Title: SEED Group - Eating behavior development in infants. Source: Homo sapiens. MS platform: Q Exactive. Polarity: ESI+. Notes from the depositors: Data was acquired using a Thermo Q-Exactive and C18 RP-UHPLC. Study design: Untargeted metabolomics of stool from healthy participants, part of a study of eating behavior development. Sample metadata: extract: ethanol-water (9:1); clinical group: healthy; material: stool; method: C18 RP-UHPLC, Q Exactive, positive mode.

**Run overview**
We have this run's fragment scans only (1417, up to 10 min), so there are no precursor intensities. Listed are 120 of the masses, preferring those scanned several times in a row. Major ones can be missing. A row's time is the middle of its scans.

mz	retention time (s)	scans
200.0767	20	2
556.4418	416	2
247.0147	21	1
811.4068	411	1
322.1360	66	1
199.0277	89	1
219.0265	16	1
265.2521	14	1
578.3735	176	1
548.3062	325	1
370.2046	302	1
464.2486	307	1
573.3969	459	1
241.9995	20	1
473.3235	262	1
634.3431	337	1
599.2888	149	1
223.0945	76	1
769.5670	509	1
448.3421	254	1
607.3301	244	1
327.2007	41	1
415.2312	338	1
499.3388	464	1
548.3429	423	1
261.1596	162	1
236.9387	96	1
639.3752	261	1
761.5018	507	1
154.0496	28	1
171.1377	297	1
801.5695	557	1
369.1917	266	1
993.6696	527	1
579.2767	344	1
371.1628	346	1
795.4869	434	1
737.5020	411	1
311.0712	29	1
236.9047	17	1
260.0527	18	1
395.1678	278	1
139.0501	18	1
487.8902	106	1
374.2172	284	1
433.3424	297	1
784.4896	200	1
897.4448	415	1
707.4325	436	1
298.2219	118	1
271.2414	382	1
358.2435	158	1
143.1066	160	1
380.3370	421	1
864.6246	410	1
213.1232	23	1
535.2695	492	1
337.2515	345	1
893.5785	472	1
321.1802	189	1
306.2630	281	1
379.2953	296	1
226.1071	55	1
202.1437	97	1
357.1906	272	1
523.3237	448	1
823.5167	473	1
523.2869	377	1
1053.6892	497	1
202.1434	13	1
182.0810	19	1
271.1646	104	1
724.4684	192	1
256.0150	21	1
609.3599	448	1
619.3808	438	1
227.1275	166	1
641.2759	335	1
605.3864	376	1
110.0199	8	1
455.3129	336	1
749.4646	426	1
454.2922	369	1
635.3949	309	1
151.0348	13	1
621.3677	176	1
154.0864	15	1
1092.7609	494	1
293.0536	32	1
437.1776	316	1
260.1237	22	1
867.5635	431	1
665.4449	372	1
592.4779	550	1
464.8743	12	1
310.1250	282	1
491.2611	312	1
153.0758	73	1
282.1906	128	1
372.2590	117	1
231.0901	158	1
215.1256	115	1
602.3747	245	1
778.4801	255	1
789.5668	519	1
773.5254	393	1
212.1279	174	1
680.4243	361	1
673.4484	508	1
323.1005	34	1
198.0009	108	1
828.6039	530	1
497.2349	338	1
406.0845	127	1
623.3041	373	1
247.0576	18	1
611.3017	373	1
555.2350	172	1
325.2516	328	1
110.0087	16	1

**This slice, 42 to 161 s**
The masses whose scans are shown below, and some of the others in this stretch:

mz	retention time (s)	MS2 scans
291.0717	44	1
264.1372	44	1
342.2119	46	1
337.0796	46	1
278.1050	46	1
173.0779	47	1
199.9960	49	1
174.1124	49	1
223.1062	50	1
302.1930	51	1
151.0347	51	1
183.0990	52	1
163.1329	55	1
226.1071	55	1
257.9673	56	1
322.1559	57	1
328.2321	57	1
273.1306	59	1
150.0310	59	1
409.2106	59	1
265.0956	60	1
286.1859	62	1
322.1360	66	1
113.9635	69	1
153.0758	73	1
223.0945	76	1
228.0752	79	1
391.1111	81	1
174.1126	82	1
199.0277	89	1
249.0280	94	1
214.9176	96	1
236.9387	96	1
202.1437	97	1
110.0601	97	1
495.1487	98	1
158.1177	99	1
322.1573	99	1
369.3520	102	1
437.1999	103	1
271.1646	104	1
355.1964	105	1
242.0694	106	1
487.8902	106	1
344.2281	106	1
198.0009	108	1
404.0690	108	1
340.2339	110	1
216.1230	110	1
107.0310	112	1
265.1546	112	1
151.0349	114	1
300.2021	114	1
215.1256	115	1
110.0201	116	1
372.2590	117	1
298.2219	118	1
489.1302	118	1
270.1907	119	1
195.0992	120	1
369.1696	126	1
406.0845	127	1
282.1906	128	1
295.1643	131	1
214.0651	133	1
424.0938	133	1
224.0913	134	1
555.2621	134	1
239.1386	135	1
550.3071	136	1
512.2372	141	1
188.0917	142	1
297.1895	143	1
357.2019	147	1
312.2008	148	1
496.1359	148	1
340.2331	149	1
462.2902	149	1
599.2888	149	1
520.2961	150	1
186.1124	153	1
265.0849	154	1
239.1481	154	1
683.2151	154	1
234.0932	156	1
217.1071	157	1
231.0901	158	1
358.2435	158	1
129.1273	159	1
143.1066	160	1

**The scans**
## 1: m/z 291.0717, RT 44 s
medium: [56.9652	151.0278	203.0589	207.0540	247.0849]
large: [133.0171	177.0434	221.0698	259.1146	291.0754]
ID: Reads as calcium adduct ion (CaC8H20O7Na+).

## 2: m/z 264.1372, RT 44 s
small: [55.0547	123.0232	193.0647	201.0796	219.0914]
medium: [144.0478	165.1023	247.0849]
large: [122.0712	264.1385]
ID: Small ions: 55.0547 C4H7+. Formula candidates: C10H22N3O3S+, score 0.27. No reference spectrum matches.

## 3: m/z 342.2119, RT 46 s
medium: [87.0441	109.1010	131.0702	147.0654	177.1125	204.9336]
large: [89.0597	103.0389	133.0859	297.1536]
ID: [M+NH4]+ of C14H28O8; a weak lead is CCOC(=O)COCCOCCOCCOCCOCCO or something close to it.
Fragment ions:
m/z 87.0441 C4H7O2+
m/z 89.0597 C4H9O2+
m/z 103.0389 C4H7O3+
m/z 109.1010 C8H13+
m/z 131.0702 C6H11O3+
m/z 147.0654 C6H11O4+
m/z 177.1125 C8H17O4+
m/z 297.1536 C12H25O8+
Structure candidates for C14H28O8 [M+NH4]+, most likely first:
42% CCOC(=O)COCCOCCOCCOCCOCCO
58% something else

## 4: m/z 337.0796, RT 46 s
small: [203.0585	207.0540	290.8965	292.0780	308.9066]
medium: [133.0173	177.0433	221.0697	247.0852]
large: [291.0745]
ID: Reads as metal adduct ion.

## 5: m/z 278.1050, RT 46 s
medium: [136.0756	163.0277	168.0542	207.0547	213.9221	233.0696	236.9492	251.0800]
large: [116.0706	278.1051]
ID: Small ions: 116.0706 C5H10NO2+. Formula: undetermined. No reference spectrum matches.

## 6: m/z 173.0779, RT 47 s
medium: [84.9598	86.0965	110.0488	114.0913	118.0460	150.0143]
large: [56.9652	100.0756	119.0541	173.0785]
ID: Formula: undetermined. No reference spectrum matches.

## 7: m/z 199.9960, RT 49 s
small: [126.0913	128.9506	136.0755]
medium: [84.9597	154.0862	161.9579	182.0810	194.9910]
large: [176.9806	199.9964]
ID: Reads as inorganic or metal-containing ion.

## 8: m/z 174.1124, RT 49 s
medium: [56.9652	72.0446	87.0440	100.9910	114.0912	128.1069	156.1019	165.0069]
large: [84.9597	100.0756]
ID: Likely formula C8H15NO3 ([M+H]+, ion C8H16NO3+).
Fragment ions:
m/z 72.0446 C3H6NO+
m/z 87.0440 C4H7O2+
m/z 100.0756 C5H10NO+
m/z 114.0912 C6H12NO+
m/z 128.1069 C7H14NO+
m/z 156.1019 C8H14NO2+

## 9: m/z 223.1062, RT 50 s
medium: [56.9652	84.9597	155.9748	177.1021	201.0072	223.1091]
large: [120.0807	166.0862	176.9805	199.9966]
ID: [M+H]+ of C11H14N2O3; a weak lead is Glycyl-phenylalanine, NCC(=O)NC(Cc1ccccc1)C(=O)O or something close to it. Likely class: Carboxylic acids and derivatives.
Fragment ions:
m/z 120.0807 C8H10N+
m/z 166.0862 C9H12NO2+
m/z 177.1021 C10H13N2O+
m/z 223.1091 C11H15N2O3+ precursor

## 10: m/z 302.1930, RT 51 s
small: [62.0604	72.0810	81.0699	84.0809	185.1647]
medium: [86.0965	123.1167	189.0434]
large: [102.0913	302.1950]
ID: Tentative composition C15H28NO5+.
Fragment ions:
m/z 62.0604 C2H8NO+
m/z 72.0810 C4H10N+
m/z 81.0699 C6H9+
m/z 84.0809 C5H10N+
m/z 86.0965 C5H12N+
m/z 102.0913 C5H12NO+
m/z 123.1167 C9H15+
m/z 302.1950 C15H28NO5+ precursor
Structure candidates for C15H27NO5 [M+H]+, most likely first:
18% CC1(C)CC(OC(=O)CCC(=O)O)CC(C)(C)N1CCO
5% CCON1C(C)(C)CC(OC(=O)CCC(=O)O)CC1(C)C
77% something else

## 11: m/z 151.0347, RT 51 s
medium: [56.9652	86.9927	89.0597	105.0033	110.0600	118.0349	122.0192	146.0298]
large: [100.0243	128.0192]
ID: Reads as magnesium adduct ion (MgC5H7N2O2+).

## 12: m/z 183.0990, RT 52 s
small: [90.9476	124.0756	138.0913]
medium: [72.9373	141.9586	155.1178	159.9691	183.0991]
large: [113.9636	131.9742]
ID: Reads as inorganic or metal-containing ion.

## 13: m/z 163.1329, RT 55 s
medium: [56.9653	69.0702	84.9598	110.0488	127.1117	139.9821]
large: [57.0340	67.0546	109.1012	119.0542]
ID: Likely formula C8H18O3 ([M+H]+, ion C8H19O3+).
Fragment ions:
m/z 57.0340 C3H5O+
m/z 67.0546 C5H7+
m/z 69.0702 C5H9+
m/z 109.1012 C8H13+
m/z 127.1117 C8H15O+

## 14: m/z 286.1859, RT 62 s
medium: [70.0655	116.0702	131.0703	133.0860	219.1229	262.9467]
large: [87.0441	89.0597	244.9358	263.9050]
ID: Composition C11H28NO7+; not identified further.
Fragment ions:
m/z 87.0441 C4H7O2+
m/z 89.0597 C4H9O2+
m/z 131.0703 C6H11O3+
m/z 219.1229 C10H19O5+

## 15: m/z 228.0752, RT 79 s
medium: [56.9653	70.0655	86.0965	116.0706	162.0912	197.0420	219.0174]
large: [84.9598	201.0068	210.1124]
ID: Small ions: 116.0706 C5H10NO2+, 70.0655 C4H8N+. Formula: undetermined. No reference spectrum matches.

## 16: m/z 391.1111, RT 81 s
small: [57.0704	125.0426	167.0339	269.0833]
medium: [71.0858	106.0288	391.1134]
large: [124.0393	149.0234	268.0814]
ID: [M+H]+ of C18H18N2O8; a weak lead is O=C(OC1C(O)C(O)C(OC(=O)c2cccnc2)C(O)C1O)c1cccnc1 or something close to it. Likely class: Pyridines and derivatives.
Fragment ions:
m/z 57.0704 C4H9+
m/z 71.0858 C5H11+
m/z 106.0288 C6H4NO+
m/z 124.0393 C6H6NO2+
m/z 149.0234 C8H5O3+
m/z 167.0339 C8H7O4+
m/z 268.0814 C12H14NO6+
m/z 391.1134 C18H19N2O8+ precursor
Structure candidates for C18H18N2O8 [M+H]+, most likely first:
13% O=C(OC1C(O)C(O)C(OC(=O)c2cccnc2)C(O)C1O)c1cccnc1
4% O=C(OCC1OC(OC(=O)c2cccnc2)C(O)C(O)C1O)c1cccnc1 (in silico)
83% something else

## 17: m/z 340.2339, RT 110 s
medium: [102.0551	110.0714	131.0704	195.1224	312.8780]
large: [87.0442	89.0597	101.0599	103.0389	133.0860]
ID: Composition C15H34NO7+; not identified further.
Fragment ions:
m/z 87.0442 C4H7O2+
m/z 89.0597 C4H9O2+
m/z 101.0599 C5H9O2+
m/z 103.0389 C4H7O3+
m/z 131.0704 C6H11O3+
m/z 195.1224 C8H19O5+

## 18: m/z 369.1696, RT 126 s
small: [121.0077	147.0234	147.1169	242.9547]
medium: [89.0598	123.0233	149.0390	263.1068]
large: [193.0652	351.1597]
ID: Formula only (level 4): ion C22H25O5+; adduct uncertain.
Fragment ions:
m/z 147.1169 C11H15+
m/z 193.0652 C14H9O+
m/z 263.1068 C18H15O2+
m/z 351.1597 C22H23O4+

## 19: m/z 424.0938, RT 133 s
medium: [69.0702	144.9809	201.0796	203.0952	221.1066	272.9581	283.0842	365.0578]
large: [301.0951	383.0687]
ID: Small ions: 69.0702 C5H9+. Formula: undetermined. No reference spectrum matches.

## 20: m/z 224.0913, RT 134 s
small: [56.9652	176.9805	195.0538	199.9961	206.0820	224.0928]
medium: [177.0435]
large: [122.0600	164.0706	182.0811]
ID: Likely formula C11H13NO4 ([M+H]+, ion C11H14NO4+). Likely class: Phenylpropanoic acids.
Fragment ions:
m/z 122.0600 C7H8NO+
m/z 164.0706 C9H10NO2+
m/z 182.0811 C9H12NO3+
m/z 206.0820 C11H12NO3+
m/z 224.0928 C11H14NO4+ precursor
Structure candidates for C11H13NO4 [M+H]+, most likely first:
26% 3-(3-acetamido-4-hydroxyphenyl)propanoic acid, CC(=O)Nc1cc(CCC(=O)O)ccc1O
74% something else

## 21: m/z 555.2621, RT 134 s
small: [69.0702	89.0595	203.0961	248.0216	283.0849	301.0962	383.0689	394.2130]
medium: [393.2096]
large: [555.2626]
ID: Likely formula C22H44O14 ([M+Na]+, ion C22H44NaO14+). Likely class: Organooxygen compounds. This ion alone may not settle the call.
Fragment ions:
m/z 69.0702 C5H9+
m/z 393.2096 C16H34NaO9+
m/z 555.2626 C22H44NaO14+ precursor

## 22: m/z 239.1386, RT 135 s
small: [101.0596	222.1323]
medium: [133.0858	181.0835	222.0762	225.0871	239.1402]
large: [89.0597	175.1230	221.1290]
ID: Likely formula C12H18N2O3 ([M+H]+, ion C12H19N2O3+). Likely class: Carboxylic acids and derivatives.
Fragment ions:
m/z 101.0596 C5H9O2+
m/z 175.1230 C11H15N2+
m/z 221.1290 C12H17N2O2+
m/z 239.1402 C12H19N2O3+ precursor

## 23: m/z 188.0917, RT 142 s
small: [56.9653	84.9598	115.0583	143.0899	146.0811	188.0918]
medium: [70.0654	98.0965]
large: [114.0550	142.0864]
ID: Likely formula C8H13NO4 ([M+H]+, ion C8H14NO4+). Likely class: Carboxylic acids and derivatives.
Fragment ions:
m/z 70.0654 C4H8N+
m/z 98.0965 C6H12N+
m/z 114.0550 C5H8NO2+
m/z 142.0864 C7H12NO2+
m/z 146.0811 C6H12NO3+
m/z 188.0918 C8H14NO4+ precursor

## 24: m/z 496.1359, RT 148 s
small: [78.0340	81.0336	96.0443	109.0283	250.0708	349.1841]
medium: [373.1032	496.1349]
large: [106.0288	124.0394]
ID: Likely formula C24H21N3O9 ([M+H]+, ion C24H22N3O9+).
Fragment ions:
m/z 78.0340 C5H4N+
m/z 96.0443 C5H6NO+
m/z 106.0288 C6H4NO+
m/z 124.0394 C6H6NO2+
m/z 250.0708 C12H12NO5+
m/z 373.1032 C18H17N2O7+
m/z 496.1349 C24H22N3O9+ precursor
Structure candidates for C24H21N3O9 [M+H]+, most likely first:
17% O=C(OC1C(O)C(O)C(O)C(OC(=O)c2cccnc2)C1OC(=O)c1cccnc1)c1cccnc1
17% O=C(OC1C(O)C(O)C(OC(=O)c2cccnc2)C(OC(=O)c2cccnc2)C1O)c1cccnc1
16% O=C(OCC1OC(OC(=O)c2cccnc2)C(O)C(OC(=O)c2cccnc2)C1O)c1cccnc1
50% something else

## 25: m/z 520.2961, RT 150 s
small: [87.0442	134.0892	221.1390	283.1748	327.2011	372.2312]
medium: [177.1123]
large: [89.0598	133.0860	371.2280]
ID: Likely formula C21H42O13 ([M+NH4]+, ion C21H46NO13+). Likely class: Organooxygen compounds.
Fragment ions:
m/z 87.0442 C4H7O2+
m/z 89.0598 C4H9O2+
m/z 177.1123 C8H17O4+
m/z 283.1748 C12H27O7+
m/z 327.2011 C14H31O8+
m/z 371.2280 C16H35O9+
Structure candidates for C21H42O13 [M+NH4]+, most likely first:
10% OCCOCCOCCOCCOCCOCCOCCOCCOC1OCC(O)C(O)C1O (in silico)
5% OCCOCCOCCOCCOCCOCCOCCOCCOC1OC(CO)C(O)C1O (in silico)
85% something else

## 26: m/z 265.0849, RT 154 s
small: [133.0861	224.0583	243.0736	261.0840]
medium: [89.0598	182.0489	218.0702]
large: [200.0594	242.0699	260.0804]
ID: Small ions: 89.0598 C4H9O2+. Formula: undetermined. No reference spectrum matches.

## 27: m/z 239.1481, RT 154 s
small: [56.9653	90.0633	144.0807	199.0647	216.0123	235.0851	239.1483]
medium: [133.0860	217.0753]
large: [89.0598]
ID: [M+H]+ of C10H22O6, probably pentaethylene glycol, OCCOCCOCCOCCOCCO. Likely class: Organooxygen compounds.
Fragment ions:
m/z 89.0598 C4H9O2+ (*CCOCCO)
m/z 239.1483 C10H23O6+ precursor
Structure candidates for C10H22O6 [M+H]+, most likely first:
83% pentaethylene glycol, OCCOCCOCCOCCOCCO
17% something else

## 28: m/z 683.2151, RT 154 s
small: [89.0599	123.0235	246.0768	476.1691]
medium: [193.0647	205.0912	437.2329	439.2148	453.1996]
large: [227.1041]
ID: Tentative composition C29H40NaO17+.
Fragment ions:
m/z 89.0599 C4H9O2+
m/z 193.0647 C14H9O+
m/z 227.1041 C13H16NaO2+

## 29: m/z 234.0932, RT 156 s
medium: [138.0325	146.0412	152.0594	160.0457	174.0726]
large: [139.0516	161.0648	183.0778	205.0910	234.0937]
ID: Mass differences fit C2H4O2 to 174.0726. Formula: undetermined. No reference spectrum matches.

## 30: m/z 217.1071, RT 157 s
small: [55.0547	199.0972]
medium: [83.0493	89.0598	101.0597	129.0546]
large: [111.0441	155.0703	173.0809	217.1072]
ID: Tentatively Lactone G (AA-DEG), O=C1CCCCC(=O)OCCOCCO1 (C10H16O5, [M+H]+).
Fragment ions:
m/z 55.0547 C4H7+
m/z 83.0493 C5H7O+
m/z 89.0598 C4H9O2+
m/z 101.0597 C5H9O2+
m/z 111.0441 C6H7O2+
m/z 129.0546 C6H9O3+
m/z 155.0703 C8H11O3+
m/z 173.0809 C8H13O4+
m/z 199.0972 C10H15O4+
m/z 217.1072 C10H17O5+ precursor
Structure candidates for C10H16O5 [M+H]+, most likely first:
63% Lactone G (AA-DEG), O=C1CCCCC(=O)OCCOCCO1
37% something else

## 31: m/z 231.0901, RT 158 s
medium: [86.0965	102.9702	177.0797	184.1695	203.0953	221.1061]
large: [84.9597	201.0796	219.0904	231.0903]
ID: Reads as calcium adduct ion (CaC9H19O4+).

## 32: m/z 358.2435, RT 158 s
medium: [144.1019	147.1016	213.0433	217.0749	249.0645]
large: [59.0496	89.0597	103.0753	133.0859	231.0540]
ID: Tentative composition C15H36NO8+.
Fragment ions:
m/z 59.0496 C3H7O+
m/z 89.0597 C4H9O2+
m/z 103.0753 C5H11O2+
m/z 147.1016 C7H15O3+

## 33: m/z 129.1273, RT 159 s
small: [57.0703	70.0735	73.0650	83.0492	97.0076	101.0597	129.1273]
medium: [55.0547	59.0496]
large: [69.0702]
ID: Likely formula C8H16O ([M+H]+, ion C8H17O+).
Fragment ions:
m/z 55.0547 C4H7+
m/z 59.0496 C3H7O+
m/z 69.0702 C5H9+
m/z 129.1273 C8H17O+ precursor

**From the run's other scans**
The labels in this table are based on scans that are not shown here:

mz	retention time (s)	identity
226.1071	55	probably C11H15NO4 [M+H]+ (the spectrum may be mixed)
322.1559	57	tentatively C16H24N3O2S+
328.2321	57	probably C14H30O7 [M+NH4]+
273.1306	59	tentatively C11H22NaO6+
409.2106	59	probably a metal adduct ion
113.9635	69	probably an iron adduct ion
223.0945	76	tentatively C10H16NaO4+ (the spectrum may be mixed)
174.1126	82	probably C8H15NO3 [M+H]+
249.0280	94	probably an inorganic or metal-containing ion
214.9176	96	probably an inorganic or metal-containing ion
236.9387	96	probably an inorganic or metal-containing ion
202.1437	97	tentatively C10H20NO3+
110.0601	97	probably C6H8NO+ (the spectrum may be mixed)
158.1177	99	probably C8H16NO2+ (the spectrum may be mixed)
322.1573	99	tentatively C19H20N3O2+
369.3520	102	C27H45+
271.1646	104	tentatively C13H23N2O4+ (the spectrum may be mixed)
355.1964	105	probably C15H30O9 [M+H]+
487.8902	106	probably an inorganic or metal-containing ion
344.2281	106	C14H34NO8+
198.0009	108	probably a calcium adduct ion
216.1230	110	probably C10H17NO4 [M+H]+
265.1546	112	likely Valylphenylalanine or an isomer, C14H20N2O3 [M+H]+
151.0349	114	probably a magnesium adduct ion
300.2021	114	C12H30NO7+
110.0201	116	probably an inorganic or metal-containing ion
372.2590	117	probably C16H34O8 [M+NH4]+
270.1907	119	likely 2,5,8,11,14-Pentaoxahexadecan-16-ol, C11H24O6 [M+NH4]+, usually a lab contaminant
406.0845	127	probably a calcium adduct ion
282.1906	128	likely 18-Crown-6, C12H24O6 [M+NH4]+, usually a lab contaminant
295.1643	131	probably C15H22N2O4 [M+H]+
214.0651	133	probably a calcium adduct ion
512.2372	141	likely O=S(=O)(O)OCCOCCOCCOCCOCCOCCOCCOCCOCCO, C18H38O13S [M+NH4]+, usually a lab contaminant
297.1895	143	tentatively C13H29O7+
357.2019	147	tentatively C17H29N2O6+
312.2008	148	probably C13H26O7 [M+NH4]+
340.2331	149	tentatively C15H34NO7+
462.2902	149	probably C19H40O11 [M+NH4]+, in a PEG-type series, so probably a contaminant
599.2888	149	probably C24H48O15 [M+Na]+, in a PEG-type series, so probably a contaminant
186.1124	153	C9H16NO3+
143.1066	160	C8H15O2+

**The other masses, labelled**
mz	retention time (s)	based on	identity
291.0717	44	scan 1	probably a calcium adduct ion
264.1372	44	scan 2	unlabelled
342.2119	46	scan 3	tentatively CCOC(=O)COCCOCCOCCOCCOCCO or an isomer, C14H28O8 [M+NH4]+, usually a lab contaminant
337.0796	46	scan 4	probably a metal adduct ion
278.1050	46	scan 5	unlabelled
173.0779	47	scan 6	unlabelled
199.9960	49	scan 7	probably an inorganic or metal-containing ion
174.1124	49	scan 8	probably C8H15NO3 [M+H]+
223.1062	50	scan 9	tentatively Glycyl-phenylalanine or an isomer, C11H14N2O3 [M+H]+
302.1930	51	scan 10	tentatively C15H28NO5+
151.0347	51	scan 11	probably a magnesium adduct ion
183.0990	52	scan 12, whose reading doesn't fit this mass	unlabelled
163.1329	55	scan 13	probably C8H18O3 [M+H]+
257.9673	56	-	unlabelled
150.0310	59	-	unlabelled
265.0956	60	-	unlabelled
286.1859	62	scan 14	C11H28NO7+
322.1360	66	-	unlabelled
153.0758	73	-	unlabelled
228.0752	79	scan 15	unlabelled
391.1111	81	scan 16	tentatively O=C(OC1C(O)C(O)C(OC(=O)c2cccnc2)C(O)C1O)c1cccnc1 or an isomer, C18H18N2O8 [M+H]+
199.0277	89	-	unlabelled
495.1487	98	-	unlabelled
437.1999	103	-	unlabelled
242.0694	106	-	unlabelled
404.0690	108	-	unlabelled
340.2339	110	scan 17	C15H34NO7+
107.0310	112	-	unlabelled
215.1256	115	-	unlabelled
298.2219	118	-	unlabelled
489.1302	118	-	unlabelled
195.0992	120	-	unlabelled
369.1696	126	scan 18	C22H25O5+
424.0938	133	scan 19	unlabelled
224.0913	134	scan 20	probably C11H13NO4 [M+H]+
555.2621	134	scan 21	probably C22H44O14 [M+Na]+, in a PEG-type series, so probably a contaminant
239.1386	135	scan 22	probably C12H18N2O3 [M+H]+
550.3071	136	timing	probably [M+NH4]+ of the molecule that gives 555.2621 (C22H44O14), in a PEG-type series, so probably a contaminant
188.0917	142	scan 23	probably C8H13NO4 [M+H]+
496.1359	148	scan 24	probably C24H21N3O9 [M+H]+
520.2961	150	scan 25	probably C21H42O13 [M+NH4]+
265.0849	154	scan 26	unlabelled
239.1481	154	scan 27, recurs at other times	likely pentaethylene glycol, C10H22O6 [M+H]+, usually a lab contaminant (perhaps background, or a peak's tail)
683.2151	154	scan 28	tentatively C29H40NaO17+
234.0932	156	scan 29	unlabelled
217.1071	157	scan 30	tentatively Lactone G (AA-DEG), C10H16O5 [M+H]+, usually a lab contaminant
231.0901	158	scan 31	probably a calcium adduct ion
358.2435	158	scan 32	tentatively C15H36NO8+
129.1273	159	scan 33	probably C8H16O [M+H]+

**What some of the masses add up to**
- At 134 s, 2 masses probably come from one molecule, C22H44O14, in a PEG-type series, so probably a contaminant: 555.2621 [M+Na]+ and 550.3071 [M+NH4]+.